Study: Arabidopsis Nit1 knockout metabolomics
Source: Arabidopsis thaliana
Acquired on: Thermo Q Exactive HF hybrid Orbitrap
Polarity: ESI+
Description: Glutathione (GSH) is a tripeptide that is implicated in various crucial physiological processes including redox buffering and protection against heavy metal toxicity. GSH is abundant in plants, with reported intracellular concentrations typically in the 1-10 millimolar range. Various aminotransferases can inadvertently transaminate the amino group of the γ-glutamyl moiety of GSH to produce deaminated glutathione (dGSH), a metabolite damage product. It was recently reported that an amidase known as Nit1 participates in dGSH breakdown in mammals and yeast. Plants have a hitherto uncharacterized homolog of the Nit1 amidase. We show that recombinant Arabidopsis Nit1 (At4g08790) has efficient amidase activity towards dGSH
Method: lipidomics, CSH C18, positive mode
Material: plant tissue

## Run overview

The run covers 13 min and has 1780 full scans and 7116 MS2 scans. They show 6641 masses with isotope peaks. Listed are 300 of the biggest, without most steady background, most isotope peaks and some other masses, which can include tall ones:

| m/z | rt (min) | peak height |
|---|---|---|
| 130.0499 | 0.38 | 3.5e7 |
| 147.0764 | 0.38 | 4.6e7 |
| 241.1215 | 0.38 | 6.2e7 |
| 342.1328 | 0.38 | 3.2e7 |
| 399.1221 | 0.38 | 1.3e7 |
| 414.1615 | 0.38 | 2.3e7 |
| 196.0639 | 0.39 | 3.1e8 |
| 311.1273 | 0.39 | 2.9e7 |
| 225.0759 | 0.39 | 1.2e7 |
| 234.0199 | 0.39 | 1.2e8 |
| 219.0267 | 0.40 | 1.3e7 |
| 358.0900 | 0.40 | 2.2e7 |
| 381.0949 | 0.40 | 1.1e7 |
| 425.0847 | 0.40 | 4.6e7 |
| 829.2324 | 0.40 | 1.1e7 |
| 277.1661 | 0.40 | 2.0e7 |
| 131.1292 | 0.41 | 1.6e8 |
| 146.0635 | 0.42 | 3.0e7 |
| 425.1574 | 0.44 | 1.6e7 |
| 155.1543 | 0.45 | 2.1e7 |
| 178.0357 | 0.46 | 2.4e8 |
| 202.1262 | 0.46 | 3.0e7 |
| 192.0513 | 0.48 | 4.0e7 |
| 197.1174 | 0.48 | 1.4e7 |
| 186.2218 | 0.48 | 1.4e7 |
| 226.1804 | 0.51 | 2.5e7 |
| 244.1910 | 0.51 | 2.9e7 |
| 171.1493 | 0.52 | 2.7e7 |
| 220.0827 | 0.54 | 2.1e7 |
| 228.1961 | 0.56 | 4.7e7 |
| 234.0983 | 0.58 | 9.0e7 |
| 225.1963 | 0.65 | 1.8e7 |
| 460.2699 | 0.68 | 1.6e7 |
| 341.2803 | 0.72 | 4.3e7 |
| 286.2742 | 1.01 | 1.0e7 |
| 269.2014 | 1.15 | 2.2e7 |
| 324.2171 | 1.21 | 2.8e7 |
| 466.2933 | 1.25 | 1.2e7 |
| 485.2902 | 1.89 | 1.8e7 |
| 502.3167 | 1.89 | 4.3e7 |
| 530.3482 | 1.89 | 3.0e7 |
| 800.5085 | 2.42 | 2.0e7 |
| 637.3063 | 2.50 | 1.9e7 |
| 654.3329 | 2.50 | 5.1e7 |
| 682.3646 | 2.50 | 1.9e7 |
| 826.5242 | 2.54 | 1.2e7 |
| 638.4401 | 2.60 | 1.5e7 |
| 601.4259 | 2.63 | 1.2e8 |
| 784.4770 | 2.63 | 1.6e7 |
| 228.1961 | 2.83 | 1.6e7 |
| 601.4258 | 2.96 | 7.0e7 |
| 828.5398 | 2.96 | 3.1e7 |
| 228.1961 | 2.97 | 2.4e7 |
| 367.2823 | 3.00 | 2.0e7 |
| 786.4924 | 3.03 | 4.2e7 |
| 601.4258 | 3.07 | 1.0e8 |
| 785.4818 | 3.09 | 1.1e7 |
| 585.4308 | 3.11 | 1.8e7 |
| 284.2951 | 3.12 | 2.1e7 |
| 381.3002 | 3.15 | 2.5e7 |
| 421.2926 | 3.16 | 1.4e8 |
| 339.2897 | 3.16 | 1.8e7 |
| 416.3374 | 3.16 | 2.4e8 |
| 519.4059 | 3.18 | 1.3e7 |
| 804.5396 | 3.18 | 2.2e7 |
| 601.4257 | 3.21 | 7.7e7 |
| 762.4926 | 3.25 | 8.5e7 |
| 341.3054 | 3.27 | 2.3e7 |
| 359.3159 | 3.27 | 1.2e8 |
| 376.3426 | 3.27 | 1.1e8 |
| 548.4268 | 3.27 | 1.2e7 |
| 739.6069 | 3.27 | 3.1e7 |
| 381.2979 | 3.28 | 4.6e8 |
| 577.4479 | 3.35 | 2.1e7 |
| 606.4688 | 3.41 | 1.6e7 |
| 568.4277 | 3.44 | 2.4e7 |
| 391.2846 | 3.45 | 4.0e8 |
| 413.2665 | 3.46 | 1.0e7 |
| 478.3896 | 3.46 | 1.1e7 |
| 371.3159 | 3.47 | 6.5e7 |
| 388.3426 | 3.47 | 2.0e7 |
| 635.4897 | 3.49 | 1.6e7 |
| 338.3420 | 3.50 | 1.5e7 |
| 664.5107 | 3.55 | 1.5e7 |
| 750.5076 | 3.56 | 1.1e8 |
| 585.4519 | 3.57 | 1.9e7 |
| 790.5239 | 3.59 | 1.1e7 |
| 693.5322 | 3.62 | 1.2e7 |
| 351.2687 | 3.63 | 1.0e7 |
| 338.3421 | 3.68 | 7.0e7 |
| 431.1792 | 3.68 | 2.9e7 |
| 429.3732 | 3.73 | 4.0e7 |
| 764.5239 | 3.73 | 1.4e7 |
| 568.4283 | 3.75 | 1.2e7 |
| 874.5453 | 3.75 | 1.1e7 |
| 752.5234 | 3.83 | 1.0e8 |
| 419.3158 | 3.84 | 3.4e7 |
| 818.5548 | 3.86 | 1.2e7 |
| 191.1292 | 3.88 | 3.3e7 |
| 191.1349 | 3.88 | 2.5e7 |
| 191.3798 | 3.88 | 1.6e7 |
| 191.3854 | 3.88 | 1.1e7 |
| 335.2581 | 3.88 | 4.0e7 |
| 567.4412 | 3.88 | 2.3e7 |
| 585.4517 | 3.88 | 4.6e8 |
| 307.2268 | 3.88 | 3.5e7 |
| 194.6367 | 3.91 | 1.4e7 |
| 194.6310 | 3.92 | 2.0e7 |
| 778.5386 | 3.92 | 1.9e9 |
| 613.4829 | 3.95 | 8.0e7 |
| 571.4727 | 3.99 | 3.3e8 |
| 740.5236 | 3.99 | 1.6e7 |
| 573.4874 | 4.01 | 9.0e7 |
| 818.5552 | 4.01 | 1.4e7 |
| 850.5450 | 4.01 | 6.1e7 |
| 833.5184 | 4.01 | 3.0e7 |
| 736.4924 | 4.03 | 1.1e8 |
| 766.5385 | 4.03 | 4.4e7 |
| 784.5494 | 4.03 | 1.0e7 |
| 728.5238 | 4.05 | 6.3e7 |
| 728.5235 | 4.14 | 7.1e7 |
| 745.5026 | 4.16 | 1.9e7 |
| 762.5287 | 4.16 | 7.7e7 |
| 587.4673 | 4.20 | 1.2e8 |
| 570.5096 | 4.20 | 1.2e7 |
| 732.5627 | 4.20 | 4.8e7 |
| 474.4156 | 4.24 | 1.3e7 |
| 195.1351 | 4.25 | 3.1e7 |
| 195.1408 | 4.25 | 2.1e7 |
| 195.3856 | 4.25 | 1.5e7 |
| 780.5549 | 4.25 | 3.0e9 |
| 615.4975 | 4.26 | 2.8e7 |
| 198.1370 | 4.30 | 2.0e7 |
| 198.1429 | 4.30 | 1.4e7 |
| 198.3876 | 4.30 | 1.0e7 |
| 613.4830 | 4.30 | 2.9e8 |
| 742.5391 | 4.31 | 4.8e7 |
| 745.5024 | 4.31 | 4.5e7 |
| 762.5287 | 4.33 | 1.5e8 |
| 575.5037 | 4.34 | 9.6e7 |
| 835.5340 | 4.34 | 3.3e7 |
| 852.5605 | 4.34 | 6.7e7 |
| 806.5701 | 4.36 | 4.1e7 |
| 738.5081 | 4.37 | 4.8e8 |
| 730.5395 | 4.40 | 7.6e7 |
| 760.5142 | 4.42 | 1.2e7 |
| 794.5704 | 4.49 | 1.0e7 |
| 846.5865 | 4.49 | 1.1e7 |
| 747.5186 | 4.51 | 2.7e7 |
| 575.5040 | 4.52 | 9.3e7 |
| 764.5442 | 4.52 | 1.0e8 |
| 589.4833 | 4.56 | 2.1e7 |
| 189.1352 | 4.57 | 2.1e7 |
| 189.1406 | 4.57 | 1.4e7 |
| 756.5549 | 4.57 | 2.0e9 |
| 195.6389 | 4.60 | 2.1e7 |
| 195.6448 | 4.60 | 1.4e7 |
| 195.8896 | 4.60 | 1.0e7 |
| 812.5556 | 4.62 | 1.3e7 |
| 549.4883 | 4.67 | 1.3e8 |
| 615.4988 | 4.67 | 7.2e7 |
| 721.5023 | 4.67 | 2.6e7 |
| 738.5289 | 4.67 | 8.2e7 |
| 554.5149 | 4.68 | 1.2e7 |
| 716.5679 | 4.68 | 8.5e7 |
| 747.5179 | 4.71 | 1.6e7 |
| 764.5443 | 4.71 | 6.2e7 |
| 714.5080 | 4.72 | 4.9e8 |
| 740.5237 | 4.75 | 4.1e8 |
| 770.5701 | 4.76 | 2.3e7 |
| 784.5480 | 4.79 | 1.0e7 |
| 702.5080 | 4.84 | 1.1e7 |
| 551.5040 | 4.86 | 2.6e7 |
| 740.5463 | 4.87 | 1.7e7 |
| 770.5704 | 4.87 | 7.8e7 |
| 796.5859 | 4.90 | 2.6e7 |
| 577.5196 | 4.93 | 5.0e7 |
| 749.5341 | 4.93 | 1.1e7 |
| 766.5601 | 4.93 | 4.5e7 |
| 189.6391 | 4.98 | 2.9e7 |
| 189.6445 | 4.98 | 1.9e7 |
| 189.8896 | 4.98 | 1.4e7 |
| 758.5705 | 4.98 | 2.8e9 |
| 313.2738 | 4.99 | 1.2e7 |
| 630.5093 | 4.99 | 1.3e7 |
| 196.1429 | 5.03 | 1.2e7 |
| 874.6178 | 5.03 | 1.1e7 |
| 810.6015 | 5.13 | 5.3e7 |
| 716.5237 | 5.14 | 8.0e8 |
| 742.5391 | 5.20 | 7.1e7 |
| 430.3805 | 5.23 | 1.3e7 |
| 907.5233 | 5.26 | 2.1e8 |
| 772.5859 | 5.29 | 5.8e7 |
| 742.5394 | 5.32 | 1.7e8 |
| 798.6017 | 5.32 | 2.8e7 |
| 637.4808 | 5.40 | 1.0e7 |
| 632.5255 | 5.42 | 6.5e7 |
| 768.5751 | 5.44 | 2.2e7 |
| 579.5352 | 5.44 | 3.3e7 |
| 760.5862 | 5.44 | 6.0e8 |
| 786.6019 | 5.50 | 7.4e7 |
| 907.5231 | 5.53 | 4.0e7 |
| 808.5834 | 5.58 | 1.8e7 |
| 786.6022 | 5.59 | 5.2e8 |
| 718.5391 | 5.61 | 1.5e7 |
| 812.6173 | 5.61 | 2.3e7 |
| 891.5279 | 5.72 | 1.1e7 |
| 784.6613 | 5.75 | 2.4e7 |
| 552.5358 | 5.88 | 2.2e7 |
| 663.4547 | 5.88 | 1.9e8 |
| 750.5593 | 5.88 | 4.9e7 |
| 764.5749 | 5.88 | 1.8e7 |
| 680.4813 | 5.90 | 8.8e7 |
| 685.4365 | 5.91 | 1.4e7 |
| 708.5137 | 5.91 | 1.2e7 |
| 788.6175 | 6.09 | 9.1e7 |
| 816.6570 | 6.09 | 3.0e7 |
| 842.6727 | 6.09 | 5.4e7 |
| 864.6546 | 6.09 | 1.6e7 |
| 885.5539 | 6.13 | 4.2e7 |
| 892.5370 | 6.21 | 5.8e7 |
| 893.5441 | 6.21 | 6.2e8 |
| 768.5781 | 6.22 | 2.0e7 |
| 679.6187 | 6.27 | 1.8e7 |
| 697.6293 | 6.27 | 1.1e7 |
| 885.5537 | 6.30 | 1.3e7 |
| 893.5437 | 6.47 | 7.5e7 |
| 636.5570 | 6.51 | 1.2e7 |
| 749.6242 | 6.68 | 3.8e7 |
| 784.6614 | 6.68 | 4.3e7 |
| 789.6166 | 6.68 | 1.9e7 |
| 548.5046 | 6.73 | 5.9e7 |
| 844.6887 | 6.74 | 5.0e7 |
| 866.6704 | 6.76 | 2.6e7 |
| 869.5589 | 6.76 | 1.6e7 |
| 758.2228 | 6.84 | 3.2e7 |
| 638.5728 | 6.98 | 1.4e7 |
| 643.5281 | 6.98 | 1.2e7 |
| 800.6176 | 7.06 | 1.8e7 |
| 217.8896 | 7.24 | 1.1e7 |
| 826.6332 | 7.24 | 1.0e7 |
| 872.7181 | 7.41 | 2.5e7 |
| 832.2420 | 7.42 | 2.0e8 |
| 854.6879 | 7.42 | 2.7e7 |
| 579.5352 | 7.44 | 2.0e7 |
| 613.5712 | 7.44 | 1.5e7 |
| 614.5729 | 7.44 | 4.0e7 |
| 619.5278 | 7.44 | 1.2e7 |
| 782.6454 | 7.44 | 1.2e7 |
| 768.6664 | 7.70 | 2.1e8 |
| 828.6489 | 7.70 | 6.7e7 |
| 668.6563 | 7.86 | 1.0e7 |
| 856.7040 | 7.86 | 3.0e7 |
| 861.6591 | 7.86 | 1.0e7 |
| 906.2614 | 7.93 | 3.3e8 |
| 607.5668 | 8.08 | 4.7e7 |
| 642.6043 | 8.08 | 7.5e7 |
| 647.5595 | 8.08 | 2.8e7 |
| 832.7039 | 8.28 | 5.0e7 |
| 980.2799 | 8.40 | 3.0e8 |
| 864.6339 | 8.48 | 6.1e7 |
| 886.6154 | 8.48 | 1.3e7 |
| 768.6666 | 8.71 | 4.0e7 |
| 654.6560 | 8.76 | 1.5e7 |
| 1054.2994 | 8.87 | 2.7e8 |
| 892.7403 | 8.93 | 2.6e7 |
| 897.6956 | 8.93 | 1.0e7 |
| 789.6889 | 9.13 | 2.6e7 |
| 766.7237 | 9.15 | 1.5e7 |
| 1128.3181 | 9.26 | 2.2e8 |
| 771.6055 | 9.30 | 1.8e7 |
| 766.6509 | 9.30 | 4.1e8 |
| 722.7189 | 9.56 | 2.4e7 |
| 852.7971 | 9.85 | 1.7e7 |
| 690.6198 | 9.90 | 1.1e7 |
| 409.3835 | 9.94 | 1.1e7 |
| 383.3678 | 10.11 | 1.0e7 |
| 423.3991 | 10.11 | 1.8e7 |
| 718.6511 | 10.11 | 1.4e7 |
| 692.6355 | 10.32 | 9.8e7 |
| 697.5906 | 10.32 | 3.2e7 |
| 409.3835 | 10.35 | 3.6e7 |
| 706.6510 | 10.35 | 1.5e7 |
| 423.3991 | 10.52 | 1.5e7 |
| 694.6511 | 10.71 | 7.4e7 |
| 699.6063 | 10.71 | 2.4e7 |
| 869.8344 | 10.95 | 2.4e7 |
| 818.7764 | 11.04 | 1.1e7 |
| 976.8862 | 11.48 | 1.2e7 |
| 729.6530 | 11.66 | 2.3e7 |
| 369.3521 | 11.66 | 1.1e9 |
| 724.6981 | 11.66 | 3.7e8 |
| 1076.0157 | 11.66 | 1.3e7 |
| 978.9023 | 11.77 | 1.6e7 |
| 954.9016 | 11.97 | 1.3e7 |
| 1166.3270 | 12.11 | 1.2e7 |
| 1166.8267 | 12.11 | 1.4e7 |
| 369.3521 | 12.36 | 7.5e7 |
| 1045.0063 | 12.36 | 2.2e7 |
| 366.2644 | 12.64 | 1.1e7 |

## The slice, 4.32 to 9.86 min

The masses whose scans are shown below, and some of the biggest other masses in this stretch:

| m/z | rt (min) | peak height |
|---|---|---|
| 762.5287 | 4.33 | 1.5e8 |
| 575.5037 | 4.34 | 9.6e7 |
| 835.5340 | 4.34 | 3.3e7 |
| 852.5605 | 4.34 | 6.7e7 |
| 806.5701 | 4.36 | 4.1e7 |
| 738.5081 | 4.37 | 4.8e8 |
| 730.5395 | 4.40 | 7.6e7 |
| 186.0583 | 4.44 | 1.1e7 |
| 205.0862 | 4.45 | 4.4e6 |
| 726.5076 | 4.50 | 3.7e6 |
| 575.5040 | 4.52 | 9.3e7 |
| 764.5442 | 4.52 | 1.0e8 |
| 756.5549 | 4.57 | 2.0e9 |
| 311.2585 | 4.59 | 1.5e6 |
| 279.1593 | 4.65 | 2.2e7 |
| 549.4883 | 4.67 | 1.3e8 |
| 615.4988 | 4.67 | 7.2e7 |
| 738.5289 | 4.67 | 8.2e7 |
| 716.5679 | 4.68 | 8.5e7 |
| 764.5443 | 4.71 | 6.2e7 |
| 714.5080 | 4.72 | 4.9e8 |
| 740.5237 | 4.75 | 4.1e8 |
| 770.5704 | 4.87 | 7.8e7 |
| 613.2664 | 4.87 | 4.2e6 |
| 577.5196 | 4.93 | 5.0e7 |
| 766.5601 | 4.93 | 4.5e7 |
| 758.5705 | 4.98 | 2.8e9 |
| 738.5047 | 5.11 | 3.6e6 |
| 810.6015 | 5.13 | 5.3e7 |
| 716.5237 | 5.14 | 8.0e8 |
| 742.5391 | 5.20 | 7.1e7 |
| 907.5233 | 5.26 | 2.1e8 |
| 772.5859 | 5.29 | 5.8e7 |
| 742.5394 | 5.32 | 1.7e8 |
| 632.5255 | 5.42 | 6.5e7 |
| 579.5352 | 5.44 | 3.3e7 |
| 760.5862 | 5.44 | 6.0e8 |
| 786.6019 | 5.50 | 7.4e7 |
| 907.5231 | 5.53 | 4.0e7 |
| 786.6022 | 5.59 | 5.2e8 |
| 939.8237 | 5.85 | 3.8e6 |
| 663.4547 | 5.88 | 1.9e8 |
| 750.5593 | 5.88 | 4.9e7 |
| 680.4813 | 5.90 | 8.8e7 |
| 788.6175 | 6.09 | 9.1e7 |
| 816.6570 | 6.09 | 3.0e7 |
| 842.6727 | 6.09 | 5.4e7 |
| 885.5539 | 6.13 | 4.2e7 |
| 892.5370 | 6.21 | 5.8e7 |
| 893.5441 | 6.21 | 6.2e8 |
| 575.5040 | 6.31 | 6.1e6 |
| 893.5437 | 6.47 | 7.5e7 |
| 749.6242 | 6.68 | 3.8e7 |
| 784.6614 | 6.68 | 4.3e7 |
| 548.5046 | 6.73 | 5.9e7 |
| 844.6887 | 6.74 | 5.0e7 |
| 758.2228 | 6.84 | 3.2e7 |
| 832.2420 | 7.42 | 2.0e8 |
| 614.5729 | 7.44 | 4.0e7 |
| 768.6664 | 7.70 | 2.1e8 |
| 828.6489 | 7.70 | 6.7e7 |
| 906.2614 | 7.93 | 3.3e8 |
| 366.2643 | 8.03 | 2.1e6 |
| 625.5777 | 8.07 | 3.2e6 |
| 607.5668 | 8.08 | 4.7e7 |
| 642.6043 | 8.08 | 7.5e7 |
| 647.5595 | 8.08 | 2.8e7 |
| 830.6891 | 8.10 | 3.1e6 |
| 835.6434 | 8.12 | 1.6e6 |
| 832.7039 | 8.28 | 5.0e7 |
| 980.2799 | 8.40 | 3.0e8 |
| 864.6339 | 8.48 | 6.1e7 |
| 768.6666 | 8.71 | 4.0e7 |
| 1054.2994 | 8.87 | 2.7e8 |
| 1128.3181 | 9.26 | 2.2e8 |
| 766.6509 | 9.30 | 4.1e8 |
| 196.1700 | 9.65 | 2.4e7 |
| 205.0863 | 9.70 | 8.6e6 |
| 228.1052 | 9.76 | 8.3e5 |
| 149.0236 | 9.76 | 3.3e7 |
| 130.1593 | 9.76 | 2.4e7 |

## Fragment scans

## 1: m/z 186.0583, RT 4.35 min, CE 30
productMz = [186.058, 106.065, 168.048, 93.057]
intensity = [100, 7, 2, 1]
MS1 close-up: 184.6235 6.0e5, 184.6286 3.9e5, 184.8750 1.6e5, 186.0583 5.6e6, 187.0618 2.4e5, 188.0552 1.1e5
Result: Ion formula probably C8H12NO2S+. The call may need more than this one scan.
Peaks:
  93.057 C6H7N+•
  106.065 C7H8N+ loss of CH4O2S
  168.048 C8H10NOS+ loss of H2O
  186.058 precursor

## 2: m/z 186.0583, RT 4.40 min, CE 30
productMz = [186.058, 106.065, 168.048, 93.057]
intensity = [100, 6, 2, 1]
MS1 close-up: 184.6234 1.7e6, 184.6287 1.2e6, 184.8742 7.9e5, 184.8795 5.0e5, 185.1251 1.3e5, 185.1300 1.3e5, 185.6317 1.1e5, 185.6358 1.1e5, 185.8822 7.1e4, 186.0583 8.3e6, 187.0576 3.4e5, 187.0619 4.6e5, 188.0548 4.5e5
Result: Ion formula probably C8H12NO2S+. The call may need more than this one scan.
Peaks:
  93.057 C6H7N+•
  106.065 C7H8N+ loss of CH4O2S
  168.048 C8H10NOS+ loss of H2O
  186.058 precursor

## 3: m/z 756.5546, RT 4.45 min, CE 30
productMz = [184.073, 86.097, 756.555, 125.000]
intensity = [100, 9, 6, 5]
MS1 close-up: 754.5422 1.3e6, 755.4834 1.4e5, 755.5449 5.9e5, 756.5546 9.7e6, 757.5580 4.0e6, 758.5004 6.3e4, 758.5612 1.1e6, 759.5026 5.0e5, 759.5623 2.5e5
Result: Likely formula C42H78NO8P ([M+H]+, ion C42H79NO8P+). Likely class: Glycerophospholipids.
Peaks:
  86.097 C5H12N+
  125.000 C2H6O4P+
  184.073 C5H15NO4P+
  756.555 precursor

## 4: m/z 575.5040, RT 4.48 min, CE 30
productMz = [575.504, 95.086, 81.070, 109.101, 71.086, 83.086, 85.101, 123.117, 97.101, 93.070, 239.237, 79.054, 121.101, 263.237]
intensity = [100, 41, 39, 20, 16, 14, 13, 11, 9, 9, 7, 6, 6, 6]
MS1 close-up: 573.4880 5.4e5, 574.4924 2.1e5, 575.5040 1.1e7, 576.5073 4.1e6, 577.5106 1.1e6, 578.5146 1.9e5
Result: Ion formula probably C37H67O4+. The call may need more than this one scan.
Peaks:
  71.086 C5H11+
  79.054 C6H7+
  81.070 C6H9+
  83.086 C6H11+
  85.101 C6H13+
  93.070 C7H9+
  95.086 C7H11+
  97.101 C7H13+
  109.101 C8H13+
  121.101 C9H13+
  123.117 C9H15+
  239.237 C16H31O+
  263.237 C18H31O+
  575.504 precursor

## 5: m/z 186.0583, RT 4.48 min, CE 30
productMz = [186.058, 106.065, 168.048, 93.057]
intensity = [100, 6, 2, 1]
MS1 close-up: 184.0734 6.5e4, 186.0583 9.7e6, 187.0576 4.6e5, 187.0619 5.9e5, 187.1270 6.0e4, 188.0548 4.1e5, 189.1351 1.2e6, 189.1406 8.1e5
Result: Ion formula probably C8H12NO2S+. The call may need more than this one scan.
Peaks:
  93.057 C6H7N+•
  106.065 C7H8N+ loss of CH4O2S
  168.048 C8H10NOS+ loss of H2O
  186.058 precursor

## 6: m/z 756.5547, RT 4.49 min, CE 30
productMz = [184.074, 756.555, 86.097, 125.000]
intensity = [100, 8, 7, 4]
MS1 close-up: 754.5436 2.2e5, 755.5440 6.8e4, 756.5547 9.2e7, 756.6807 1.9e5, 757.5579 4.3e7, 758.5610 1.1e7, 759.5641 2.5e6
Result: Likely formula C42H78NO8P ([M+H]+, ion C42H79NO8P+). Likely class: Glycerophospholipids.
Peaks:
  86.097 C5H12N+
  184.074 C5H15NO4P+
  756.555 precursor

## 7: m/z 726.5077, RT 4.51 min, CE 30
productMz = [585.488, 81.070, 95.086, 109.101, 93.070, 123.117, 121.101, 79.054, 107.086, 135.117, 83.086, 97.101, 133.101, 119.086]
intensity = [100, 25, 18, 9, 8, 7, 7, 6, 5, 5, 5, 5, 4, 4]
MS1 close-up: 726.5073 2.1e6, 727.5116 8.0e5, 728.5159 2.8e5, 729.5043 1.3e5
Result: Level 3: PE 35:4 | C40H72NO8P | [M+H]+. Sum composition; the individual chains are not resolved.
Peaks:
  79.054 C6H7+
  81.070 C6H9+
  83.086 C6H11+
  93.070 C7H9+
  95.086 C7H11+
  97.101 C7H13+
  107.086 C8H11+
  109.101 C8H13+
  121.101 C9H13+
  123.117 C9H15+
  133.101 C10H13+
  135.117 C10H15+
  585.488 C38H65O4+ loss of C2H8NO4P

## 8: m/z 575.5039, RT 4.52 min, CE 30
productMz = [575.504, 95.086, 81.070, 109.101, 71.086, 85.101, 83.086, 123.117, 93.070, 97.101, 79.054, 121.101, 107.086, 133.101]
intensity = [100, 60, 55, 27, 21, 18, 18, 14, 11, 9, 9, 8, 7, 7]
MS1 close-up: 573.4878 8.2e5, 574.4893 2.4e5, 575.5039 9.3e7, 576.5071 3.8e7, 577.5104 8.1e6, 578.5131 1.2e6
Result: Ion formula probably C37H67O4+. The call may need more than this one scan.
Peaks:
  71.086 C5H11+
  79.054 C6H7+
  81.070 C6H9+
  83.086 C6H11+
  85.101 C6H13+
  93.070 C7H9+
  95.086 C7H11+
  97.101 C7H13+
  107.086 C8H11+
  109.101 C8H13+
  121.101 C9H13+
  123.117 C9H15+
  133.101 C10H13+
  575.504 precursor

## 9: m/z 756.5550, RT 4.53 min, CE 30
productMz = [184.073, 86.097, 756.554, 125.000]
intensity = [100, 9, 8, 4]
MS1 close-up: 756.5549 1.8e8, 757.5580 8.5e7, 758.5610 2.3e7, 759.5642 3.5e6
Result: Likely formula C42H78NO8P ([M+H]+, ion C42H79NO8P+). Likely class: Glycerophospholipids.
Peaks:
  86.097 C5H12N+
  125.000 C2H6O4P+
  184.073 C5H15NO4P+
  756.554 precursor

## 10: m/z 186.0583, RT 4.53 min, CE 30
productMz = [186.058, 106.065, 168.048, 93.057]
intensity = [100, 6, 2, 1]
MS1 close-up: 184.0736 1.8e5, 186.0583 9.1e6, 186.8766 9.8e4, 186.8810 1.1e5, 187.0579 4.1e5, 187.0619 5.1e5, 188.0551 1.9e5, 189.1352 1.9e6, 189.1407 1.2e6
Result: Ion formula probably C8H12NO2S+. The call may need more than this one scan.
Peaks:
  93.057 C6H7N+•
  106.065 C7H8N+ loss of CH4O2S
  168.048 C8H10NOS+ loss of H2O
  186.058 precursor

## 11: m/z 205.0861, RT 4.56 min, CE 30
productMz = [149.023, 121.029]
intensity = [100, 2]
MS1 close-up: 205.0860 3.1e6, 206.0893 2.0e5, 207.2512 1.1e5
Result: Ion formula probably C12H13O3+.
Peaks:
  149.023 C8H5O3+ loss of C4H8

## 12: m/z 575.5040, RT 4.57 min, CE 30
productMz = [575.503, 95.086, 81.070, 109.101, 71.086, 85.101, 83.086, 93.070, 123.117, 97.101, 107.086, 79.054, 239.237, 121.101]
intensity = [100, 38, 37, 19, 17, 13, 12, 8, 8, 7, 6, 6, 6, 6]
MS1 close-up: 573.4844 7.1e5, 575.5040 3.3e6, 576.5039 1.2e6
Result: Ion formula probably C37H67O4+. The call may need more than this one scan.
Peaks:
  71.086 C5H11+
  79.054 C6H7+
  81.070 C6H9+
  83.086 C6H11+
  85.101 C6H13+
  93.070 C7H9+
  95.086 C7H11+
  97.101 C7H13+
  107.086 C8H11+
  109.101 C8H13+
  121.101 C9H13+
  123.117 C9H15+
  239.237 C16H31O+
  575.503 precursor

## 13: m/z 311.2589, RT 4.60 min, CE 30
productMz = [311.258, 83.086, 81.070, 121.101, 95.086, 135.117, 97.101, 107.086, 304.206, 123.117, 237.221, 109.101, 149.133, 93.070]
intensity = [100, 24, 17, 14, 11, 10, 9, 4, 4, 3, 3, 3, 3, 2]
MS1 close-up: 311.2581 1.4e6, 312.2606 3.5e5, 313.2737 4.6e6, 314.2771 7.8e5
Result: Composition C19H35O3+; not identified further. Likely class: Glycerolipids.
Peaks:
  81.070 C6H9+
  83.086 C6H11+
  93.070 C7H9+
  95.086 C7H11+
  97.101 C7H13+
  107.086 C8H11+
  109.101 C8H13+
  121.101 C9H13+ loss of C10H22O3
  123.117 C9H15+ loss of C10H20O3
  135.117 C10H15+ loss of C9H20O3
  149.133 C11H17+ loss of C8H18O3
  237.221 C16H29O+ loss of C3H6O2
  311.258 precursor

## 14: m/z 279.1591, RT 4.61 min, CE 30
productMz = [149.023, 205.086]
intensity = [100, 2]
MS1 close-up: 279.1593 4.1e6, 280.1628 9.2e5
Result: [M+H]+ of C16H22O4; a weak lead is Dibutyl phthalate, CCCCOC(=O)c1ccccc1C(=O)OCCCC or something close to it. Likely class: Benzene and substituted derivatives.
Chance of each structure for C16H22O4 [M+H]+:
  Dibutyl phthalate, CCCCOC(=O)c1ccccc1C(=O)OCCCC: 48%
  Diisobutyl phthalate, CC(C)COC(=O)c1ccccc1C(=O)OCC(C)C: 7%
  Octyl hydrogen phthalate, CCCCCCCCOC(=O)c1ccccc1C(=O)O: 6%
  none of these: 39%
Peaks:
  149.023 C8H5O3+ loss of C8H18O

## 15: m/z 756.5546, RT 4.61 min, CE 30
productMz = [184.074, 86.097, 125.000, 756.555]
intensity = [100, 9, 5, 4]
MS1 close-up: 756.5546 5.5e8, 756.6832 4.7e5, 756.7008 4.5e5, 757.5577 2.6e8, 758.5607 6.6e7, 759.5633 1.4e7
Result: Likely formula C42H78NO8P ([M+H]+, ion C42H79NO8P+). Likely class: Glycerophospholipids.
Peaks:
  86.097 C5H12N+
  125.000 C2H6O4P+
  184.074 C5H15NO4P+
  756.555 precursor

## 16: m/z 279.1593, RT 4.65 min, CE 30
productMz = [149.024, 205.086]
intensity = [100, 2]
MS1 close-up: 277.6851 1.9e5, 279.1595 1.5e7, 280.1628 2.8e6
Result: [M+H]+ of C16H22O4; a weak lead is Dibutyl phthalate, CCCCOC(=O)c1ccccc1C(=O)OCCCC or something close to it. Likely class: Benzene and substituted derivatives.
Chance of each structure for C16H22O4 [M+H]+:
  Dibutyl phthalate, CCCCOC(=O)c1ccccc1C(=O)OCCCC: 48%
  Diisobutyl phthalate, CC(C)COC(=O)c1ccccc1C(=O)OCC(C)C: 7%
  Octyl hydrogen phthalate, CCCCCCCCOC(=O)c1ccccc1C(=O)O: 6%
  MEHP, CCCCC(CC)COC(=O)c1ccccc1C(=O)O: 4%
  none of these: 35%
Peaks:
  149.024 C8H5O3+ loss of C8H18O

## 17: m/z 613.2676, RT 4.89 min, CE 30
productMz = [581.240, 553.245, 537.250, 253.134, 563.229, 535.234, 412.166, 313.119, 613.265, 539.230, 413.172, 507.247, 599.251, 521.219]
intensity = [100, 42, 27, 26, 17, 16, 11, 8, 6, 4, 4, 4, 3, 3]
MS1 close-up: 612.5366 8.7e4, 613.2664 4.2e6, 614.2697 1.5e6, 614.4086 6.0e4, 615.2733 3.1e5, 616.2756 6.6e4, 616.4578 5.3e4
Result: Likely formula C34H36N4O7 ([M+H]+, ion C34H37N4O7+). Likely class: Tetrapyrroles and derivatives.
Peaks:
  253.134 C16H17N2O+
  313.119 C17H17N2O4+
  412.166 C25H22N3O3+
  535.234 C32H31N4O4+ loss of C2H6O3
  537.250 C32H33N4O4+ loss of C2H4O3
  539.230 C31H31N4O5+ loss of C3H6O2
  553.245 C32H33N4O5+ loss of C2H4O2
  563.229 C33H31N4O5+
  581.240 C33H33N4O6+ loss of CH4O
  613.265 precursor

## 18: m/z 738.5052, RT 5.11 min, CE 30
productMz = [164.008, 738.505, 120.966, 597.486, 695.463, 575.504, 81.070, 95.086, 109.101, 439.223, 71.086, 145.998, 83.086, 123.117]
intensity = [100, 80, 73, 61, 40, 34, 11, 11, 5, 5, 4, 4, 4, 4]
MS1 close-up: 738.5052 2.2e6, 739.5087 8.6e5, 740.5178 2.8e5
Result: Likely formula C39H74NO8P ([M+Na]+, ion C39H74NNaO8P+). Likely class: Glycerophospholipids.
Peaks:
  71.086 C5H11+
  81.070 C6H9+
  83.086 C6H11+
  95.086 C7H11+
  109.101 C8H13+
  145.998 C2H6NNaO3P+
  164.008 C2H8NNaO4P+
  439.223 C21H37NaO6P+
  575.504 C37H67O4+ loss of C2H7NNaO4P
  597.486 C37H66NaO4+ loss of C2H8NO4P
  695.463 C37H69NaO8P+ loss of C2H5N
  738.505 precursor

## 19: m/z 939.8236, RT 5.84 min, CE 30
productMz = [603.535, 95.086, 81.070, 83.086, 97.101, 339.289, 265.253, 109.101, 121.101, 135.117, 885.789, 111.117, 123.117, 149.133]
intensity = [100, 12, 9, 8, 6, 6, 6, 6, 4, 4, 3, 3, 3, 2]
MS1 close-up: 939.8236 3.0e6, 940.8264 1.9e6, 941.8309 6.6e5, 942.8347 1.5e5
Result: Low-mass fragments fit 109.101 C8H13+, 97.101 C7H13+, 95.086 C7H11+, 83.086 C6H11+, 81.070 C6H9+. No confident formula. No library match.

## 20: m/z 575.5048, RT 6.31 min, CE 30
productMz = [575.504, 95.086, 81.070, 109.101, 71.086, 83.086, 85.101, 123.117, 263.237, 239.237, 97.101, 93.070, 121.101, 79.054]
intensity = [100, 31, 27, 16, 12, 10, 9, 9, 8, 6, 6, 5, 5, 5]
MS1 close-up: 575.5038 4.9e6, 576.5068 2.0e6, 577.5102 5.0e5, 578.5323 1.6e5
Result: Likely formula C37H68O5 ([M+H-H2O]+, ion C37H67O4+). Likely class: Glycerolipids.
Peaks:
  71.086 C5H11+
  79.054 C6H7+
  81.070 C6H9+
  83.086 C6H11+
  85.101 C6H13+
  93.070 C7H9+
  95.086 C7H11+
  97.101 C7H13+
  109.101 C8H13+
  121.101 C9H13+
  123.117 C9H15+
  239.237 C16H31O+
  263.237 C18H31O+
  575.504 precursor

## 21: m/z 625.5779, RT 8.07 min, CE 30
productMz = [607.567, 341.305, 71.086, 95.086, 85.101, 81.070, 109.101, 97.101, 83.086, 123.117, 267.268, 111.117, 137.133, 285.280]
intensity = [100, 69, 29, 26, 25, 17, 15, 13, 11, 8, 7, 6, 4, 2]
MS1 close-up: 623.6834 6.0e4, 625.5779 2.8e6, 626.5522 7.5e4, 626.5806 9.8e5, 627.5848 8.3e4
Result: Level 3: C39H76O5 | [M+H]+ | DG 18:0_18:0 or isomer. Branching and the place of the chain on the backbone are not determined. (diacylglycerol).
Peaks:
  71.086 C5H11+
  81.070 C6H9+
  83.086 C6H11+
  85.101 C6H13+
  95.086 C7H11+
  97.101 C7H13+
  109.101 C8H13+
  111.117 C8H15+
  123.117 C9H15+
  137.133 C10H17+
  267.268 C18H35O+
  607.567 C39H75O4+ loss of H2O

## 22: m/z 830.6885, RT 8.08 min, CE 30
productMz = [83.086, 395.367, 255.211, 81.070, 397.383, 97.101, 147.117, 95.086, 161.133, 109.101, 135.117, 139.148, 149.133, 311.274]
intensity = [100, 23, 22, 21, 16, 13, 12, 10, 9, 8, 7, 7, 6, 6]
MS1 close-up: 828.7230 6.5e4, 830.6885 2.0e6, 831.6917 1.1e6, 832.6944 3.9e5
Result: Likely 16:0-Glc-Stigmasterol, CCCCCCCCCCCCCCCC(=O)OCC1OC(OC2CCC3(C)C(=CCC4C3CCC3(C)C(C(C)C=CC(CC)C(C)C)CCC43)C2)C(O)C(O)C1O or a close isomer (C51H88O7, [M+NH4]+).
Chance of each structure for C51H88O7 [M+NH4]+:
  16:0-Glc-Stigmasterol, CCCCCCCCCCCCCCCC(=O)OCC1OC(OC2CCC3(C)C(=CCC4C3CCC3(C)C(C(C)C=CC(CC)C(C)C)CCC43)C2)C(O)C(O)C1O: 12%
  none of these: 88%
Peaks:
  81.070 C6H9+
  83.086 C6H11+
  95.086 C7H11+
  97.101 C7H13+
  109.101 C8H13+
  135.117 C10H15+
  139.148 C10H19+
  147.117 C11H15+
  149.133 C11H17+
  161.133 C12H17+
  255.211 C19H27+
  311.274 C23H35+
  395.367 C29H47+
  397.383 C29H49+

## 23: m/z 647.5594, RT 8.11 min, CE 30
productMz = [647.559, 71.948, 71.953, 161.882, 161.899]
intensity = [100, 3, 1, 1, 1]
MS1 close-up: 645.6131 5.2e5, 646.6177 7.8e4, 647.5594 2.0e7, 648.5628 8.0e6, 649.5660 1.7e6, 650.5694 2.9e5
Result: Elutes with scan 21, and the two masses fit one molecule, C39H76O5, as [M+H]+ there and [M+Na]+ here. So this ion is probably C39H76NaO5+.

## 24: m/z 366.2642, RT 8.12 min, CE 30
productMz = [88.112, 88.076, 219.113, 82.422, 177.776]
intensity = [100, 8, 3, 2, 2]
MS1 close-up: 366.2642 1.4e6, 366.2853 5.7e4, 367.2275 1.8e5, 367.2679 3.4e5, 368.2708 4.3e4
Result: Ion formula probably C21H36NO4+.
Peaks:
  88.076 C4H10NO+
  88.112 C5H14N+

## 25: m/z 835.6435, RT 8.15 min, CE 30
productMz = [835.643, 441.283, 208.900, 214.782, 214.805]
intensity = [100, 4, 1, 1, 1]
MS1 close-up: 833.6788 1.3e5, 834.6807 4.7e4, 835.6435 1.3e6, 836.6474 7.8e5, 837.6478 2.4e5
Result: Elutes with scan 22, and the two masses fit one molecule, C51H88O7, as [M+NH4]+ there and [M+Na]+ here. Likely 16:0-Glc-Stigmasterol, CCCCCCCCCCCCCCCC(=O)OCC1OC(OC2CCC3(C)C(=CCC4C3CCC3(C)C(C(C)C=CC(CC)C(C)C)CCC43)C2)C(O)C(O)C1O or a close isomer (C51H88O7, [M+Na]+). Another ion of the same compound would help confirm this.
Peaks:
  441.283 C22H42NaO7+
  835.643 precursor

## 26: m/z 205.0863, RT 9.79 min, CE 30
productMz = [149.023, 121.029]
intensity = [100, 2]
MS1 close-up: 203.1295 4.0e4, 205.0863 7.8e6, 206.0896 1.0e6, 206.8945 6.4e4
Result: Composition C12H13O3+; not identified further.
Chance of each structure:
  4-acetyl-2-prop-2-enoxybenzaldehyde, C=CCOc1cc(C(C)=O)ccc1C=O as [M+H]+: 7%
  Monobutyl phthalate, CCCCOC(=O)c1ccccc1C(=O)O as [M+H-H2O]+: 4%
  none of these: 89%
Peaks:
  149.023 C8H5O3+ loss of C4H8

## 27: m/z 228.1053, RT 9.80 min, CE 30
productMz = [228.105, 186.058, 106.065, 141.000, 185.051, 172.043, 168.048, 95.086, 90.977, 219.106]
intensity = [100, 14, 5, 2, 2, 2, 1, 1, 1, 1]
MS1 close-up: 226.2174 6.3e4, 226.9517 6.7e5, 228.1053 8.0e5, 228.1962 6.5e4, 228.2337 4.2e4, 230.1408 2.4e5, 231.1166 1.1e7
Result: Ion C11H18NO2S+; neutral C11H17NO2S, RDBE 4; structure open.
Peaks:
  95.086 C7H11+ loss of C4H7NO2S
  106.065 C7H8N+ loss of C4H10O2S
  141.000 C6H5O2S+ loss of C5H13N
  168.048 C8H10NOS+ loss of C3H8O
  172.043 C7H10NO2S+ loss of C4H8
  185.051 C8H11NO2S+•
  186.058 C8H12NO2S+ loss of C3H6
  228.105 precursor

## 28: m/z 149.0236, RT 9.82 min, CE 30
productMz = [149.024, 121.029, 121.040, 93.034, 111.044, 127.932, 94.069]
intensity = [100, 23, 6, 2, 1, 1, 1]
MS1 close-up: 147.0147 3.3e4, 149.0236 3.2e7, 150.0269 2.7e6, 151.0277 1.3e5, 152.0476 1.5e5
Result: Composition C8H5O3+; not identified further.
Peaks:
  93.034 C6H5O+ loss of C2O2
  121.029 C7H5O2+ loss of CO
  149.024 precursor

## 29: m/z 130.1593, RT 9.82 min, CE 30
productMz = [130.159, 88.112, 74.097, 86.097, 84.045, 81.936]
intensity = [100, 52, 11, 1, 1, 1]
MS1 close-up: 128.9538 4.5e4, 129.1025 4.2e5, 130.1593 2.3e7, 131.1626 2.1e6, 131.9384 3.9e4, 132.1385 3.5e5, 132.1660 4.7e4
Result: Composition C8H20N+; not identified further.
Peaks:
  74.097 C4H12N+ loss of C4H8
  88.112 C5H14N+ loss of C3H6
  130.159 precursor

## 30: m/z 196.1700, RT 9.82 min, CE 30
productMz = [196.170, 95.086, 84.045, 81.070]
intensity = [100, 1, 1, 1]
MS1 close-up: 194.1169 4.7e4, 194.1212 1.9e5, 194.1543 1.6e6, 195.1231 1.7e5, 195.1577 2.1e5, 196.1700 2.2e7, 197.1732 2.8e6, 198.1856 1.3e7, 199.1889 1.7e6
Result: Composition C12H22NO+; not identified further.
Peaks:
  81.070 C6H9+ loss of C6H13NO
  84.045 C4H6NO+ loss of C8H16
  95.086 C7H11+ loss of C5H11NO
  196.170 precursor

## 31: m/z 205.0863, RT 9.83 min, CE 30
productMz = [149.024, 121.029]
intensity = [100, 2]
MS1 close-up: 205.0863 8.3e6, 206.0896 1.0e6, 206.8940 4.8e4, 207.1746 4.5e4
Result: Composition C12H13O3+; not identified further.
Peaks:
  149.024 C8H5O3+ loss of C4H8

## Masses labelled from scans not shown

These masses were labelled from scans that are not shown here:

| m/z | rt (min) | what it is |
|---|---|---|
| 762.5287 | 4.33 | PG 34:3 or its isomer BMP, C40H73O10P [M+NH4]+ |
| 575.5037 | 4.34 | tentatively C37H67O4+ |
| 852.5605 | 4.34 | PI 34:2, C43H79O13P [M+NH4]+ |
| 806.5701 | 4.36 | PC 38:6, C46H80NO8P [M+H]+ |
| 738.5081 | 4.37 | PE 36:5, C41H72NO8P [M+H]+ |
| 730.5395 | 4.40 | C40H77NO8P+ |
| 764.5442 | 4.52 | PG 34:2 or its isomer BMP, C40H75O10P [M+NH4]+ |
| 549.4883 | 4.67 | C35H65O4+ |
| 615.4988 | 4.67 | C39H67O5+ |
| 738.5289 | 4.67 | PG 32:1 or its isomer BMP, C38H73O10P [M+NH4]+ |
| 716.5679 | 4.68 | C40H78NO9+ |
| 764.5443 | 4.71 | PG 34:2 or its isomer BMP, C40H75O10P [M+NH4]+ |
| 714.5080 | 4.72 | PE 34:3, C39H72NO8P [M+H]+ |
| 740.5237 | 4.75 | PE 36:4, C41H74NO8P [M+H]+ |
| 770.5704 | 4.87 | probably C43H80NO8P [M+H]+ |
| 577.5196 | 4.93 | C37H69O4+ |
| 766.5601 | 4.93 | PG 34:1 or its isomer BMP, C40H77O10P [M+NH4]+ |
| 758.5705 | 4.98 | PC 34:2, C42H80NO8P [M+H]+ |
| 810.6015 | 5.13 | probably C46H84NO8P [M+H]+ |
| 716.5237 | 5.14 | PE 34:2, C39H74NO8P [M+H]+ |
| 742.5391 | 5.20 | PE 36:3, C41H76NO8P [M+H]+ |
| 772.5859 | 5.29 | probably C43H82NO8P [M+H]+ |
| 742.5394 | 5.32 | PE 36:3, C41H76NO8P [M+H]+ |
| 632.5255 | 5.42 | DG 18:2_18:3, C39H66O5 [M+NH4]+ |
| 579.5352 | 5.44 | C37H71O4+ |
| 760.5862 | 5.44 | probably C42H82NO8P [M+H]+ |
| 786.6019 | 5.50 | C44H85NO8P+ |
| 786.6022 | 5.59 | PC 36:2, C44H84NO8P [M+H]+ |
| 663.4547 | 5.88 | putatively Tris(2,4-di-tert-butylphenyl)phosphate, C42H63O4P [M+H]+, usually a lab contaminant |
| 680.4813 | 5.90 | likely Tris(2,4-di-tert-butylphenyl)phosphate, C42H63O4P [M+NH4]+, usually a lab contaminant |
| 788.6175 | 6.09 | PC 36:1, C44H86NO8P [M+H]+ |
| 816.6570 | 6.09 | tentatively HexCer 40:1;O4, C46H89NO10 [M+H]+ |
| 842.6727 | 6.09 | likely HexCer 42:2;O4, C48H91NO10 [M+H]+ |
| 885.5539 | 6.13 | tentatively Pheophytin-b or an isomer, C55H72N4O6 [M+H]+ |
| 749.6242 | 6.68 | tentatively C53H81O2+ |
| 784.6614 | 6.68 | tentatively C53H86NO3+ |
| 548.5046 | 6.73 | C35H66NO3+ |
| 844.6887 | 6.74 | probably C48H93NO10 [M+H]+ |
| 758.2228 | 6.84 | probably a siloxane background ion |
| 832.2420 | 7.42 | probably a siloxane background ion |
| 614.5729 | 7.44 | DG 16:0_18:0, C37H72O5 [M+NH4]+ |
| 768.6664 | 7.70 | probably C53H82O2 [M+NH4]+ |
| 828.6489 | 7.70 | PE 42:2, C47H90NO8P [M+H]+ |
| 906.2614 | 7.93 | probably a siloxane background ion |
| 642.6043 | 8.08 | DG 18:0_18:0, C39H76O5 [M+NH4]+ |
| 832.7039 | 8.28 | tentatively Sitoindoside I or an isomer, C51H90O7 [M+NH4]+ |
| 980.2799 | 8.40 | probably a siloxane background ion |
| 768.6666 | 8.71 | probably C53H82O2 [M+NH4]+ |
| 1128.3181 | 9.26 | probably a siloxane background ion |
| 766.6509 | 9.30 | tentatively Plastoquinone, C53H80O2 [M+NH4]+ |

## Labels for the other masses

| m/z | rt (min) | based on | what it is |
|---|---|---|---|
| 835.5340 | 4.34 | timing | probably [M+H]+ of the molecule that gives 852.5605 (PI 34:2) |
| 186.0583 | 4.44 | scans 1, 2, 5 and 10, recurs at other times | tentatively C8H12NO2S+ (perhaps background, or a peak's tail) |
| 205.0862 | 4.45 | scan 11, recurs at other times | tentatively C12H13O3+ (perhaps background, or a peak's tail) |
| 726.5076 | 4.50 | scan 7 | PE 35:4, C40H72NO8P [M+H]+ |
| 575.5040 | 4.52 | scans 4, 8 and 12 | tentatively C37H67O4+ |
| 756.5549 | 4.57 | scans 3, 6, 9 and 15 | probably C42H78NO8P [M+H]+ |
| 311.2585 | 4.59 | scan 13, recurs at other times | C19H35O3+ (perhaps background, or a peak's tail) |
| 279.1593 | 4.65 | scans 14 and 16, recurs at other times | tentatively Dibutyl phthalate or an isomer, C16H22O4 [M+H]+, usually a lab contaminant (perhaps background, or a peak's tail) |
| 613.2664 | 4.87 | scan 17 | probably C34H36N4O7 [M+H]+ |
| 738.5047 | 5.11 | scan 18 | probably C39H74NO8P [M+Na]+ |
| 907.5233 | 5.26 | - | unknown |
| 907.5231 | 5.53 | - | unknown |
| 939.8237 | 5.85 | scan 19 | unknown |
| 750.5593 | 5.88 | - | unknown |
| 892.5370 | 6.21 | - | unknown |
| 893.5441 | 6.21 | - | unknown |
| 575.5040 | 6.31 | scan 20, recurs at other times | probably C37H68O5 [M+H-H2O]+ (perhaps background, or a peak's tail) |
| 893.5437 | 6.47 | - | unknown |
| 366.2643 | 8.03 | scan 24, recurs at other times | tentatively C21H36NO4+ (perhaps background, or a peak's tail) |
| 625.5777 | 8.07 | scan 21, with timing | probably [M+H]+ of the molecule that gives 642.6043 (DG 18:0_18:0) |
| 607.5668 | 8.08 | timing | probably [M+H-H2O]+ of the molecule that gives 642.6043 (DG 18:0_18:0) |
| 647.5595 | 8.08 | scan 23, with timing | probably [M+Na]+ of the molecule that gives 642.6043 (DG 18:0_18:0) |
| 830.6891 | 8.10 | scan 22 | likely 16:0-Glc-Stigmasterol or an isomer, C51H88O7 [M+NH4]+ |
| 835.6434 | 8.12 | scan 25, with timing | probably [M+Na]+ of the molecule that gives 830.6891 (likely 16:0-Glc-Stigmasterol or an isomer) |
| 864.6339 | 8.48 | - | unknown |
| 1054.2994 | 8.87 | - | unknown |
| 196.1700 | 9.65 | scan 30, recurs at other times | C12H22NO+ (perhaps background, or a peak's tail) |
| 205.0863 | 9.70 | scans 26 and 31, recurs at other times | C12H13O3+ (perhaps background, or a peak's tail) |
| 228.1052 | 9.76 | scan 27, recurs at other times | C11H18NO2S+ (perhaps background, or a peak's tail) |
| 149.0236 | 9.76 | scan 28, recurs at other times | C8H5O3+ (perhaps background, or a peak's tail) |
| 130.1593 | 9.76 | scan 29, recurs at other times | C8H20N+ (perhaps background, or a peak's tail) |

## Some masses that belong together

- At 4.34 min, 2 masses probably come from one molecule, PI 34:2 (C43H79O13P): 852.5605 [M+NH4]+ and 835.5340 [M+H]+.
- At 8.08 min, 4 masses probably come from one molecule, DG 18:0_18:0 (C39H76O5): 642.6043 [M+NH4]+, 625.5777 [M+H]+, 647.5595 [M+Na]+ and 607.5668 [M+H-H2O]+.
- At 8.10 min, 2 masses probably come from one molecule, likely 16:0-Glc-Stigmasterol or an isomer (C51H88O7): 830.6891 [M+NH4]+ and 835.6434 [M+Na]+.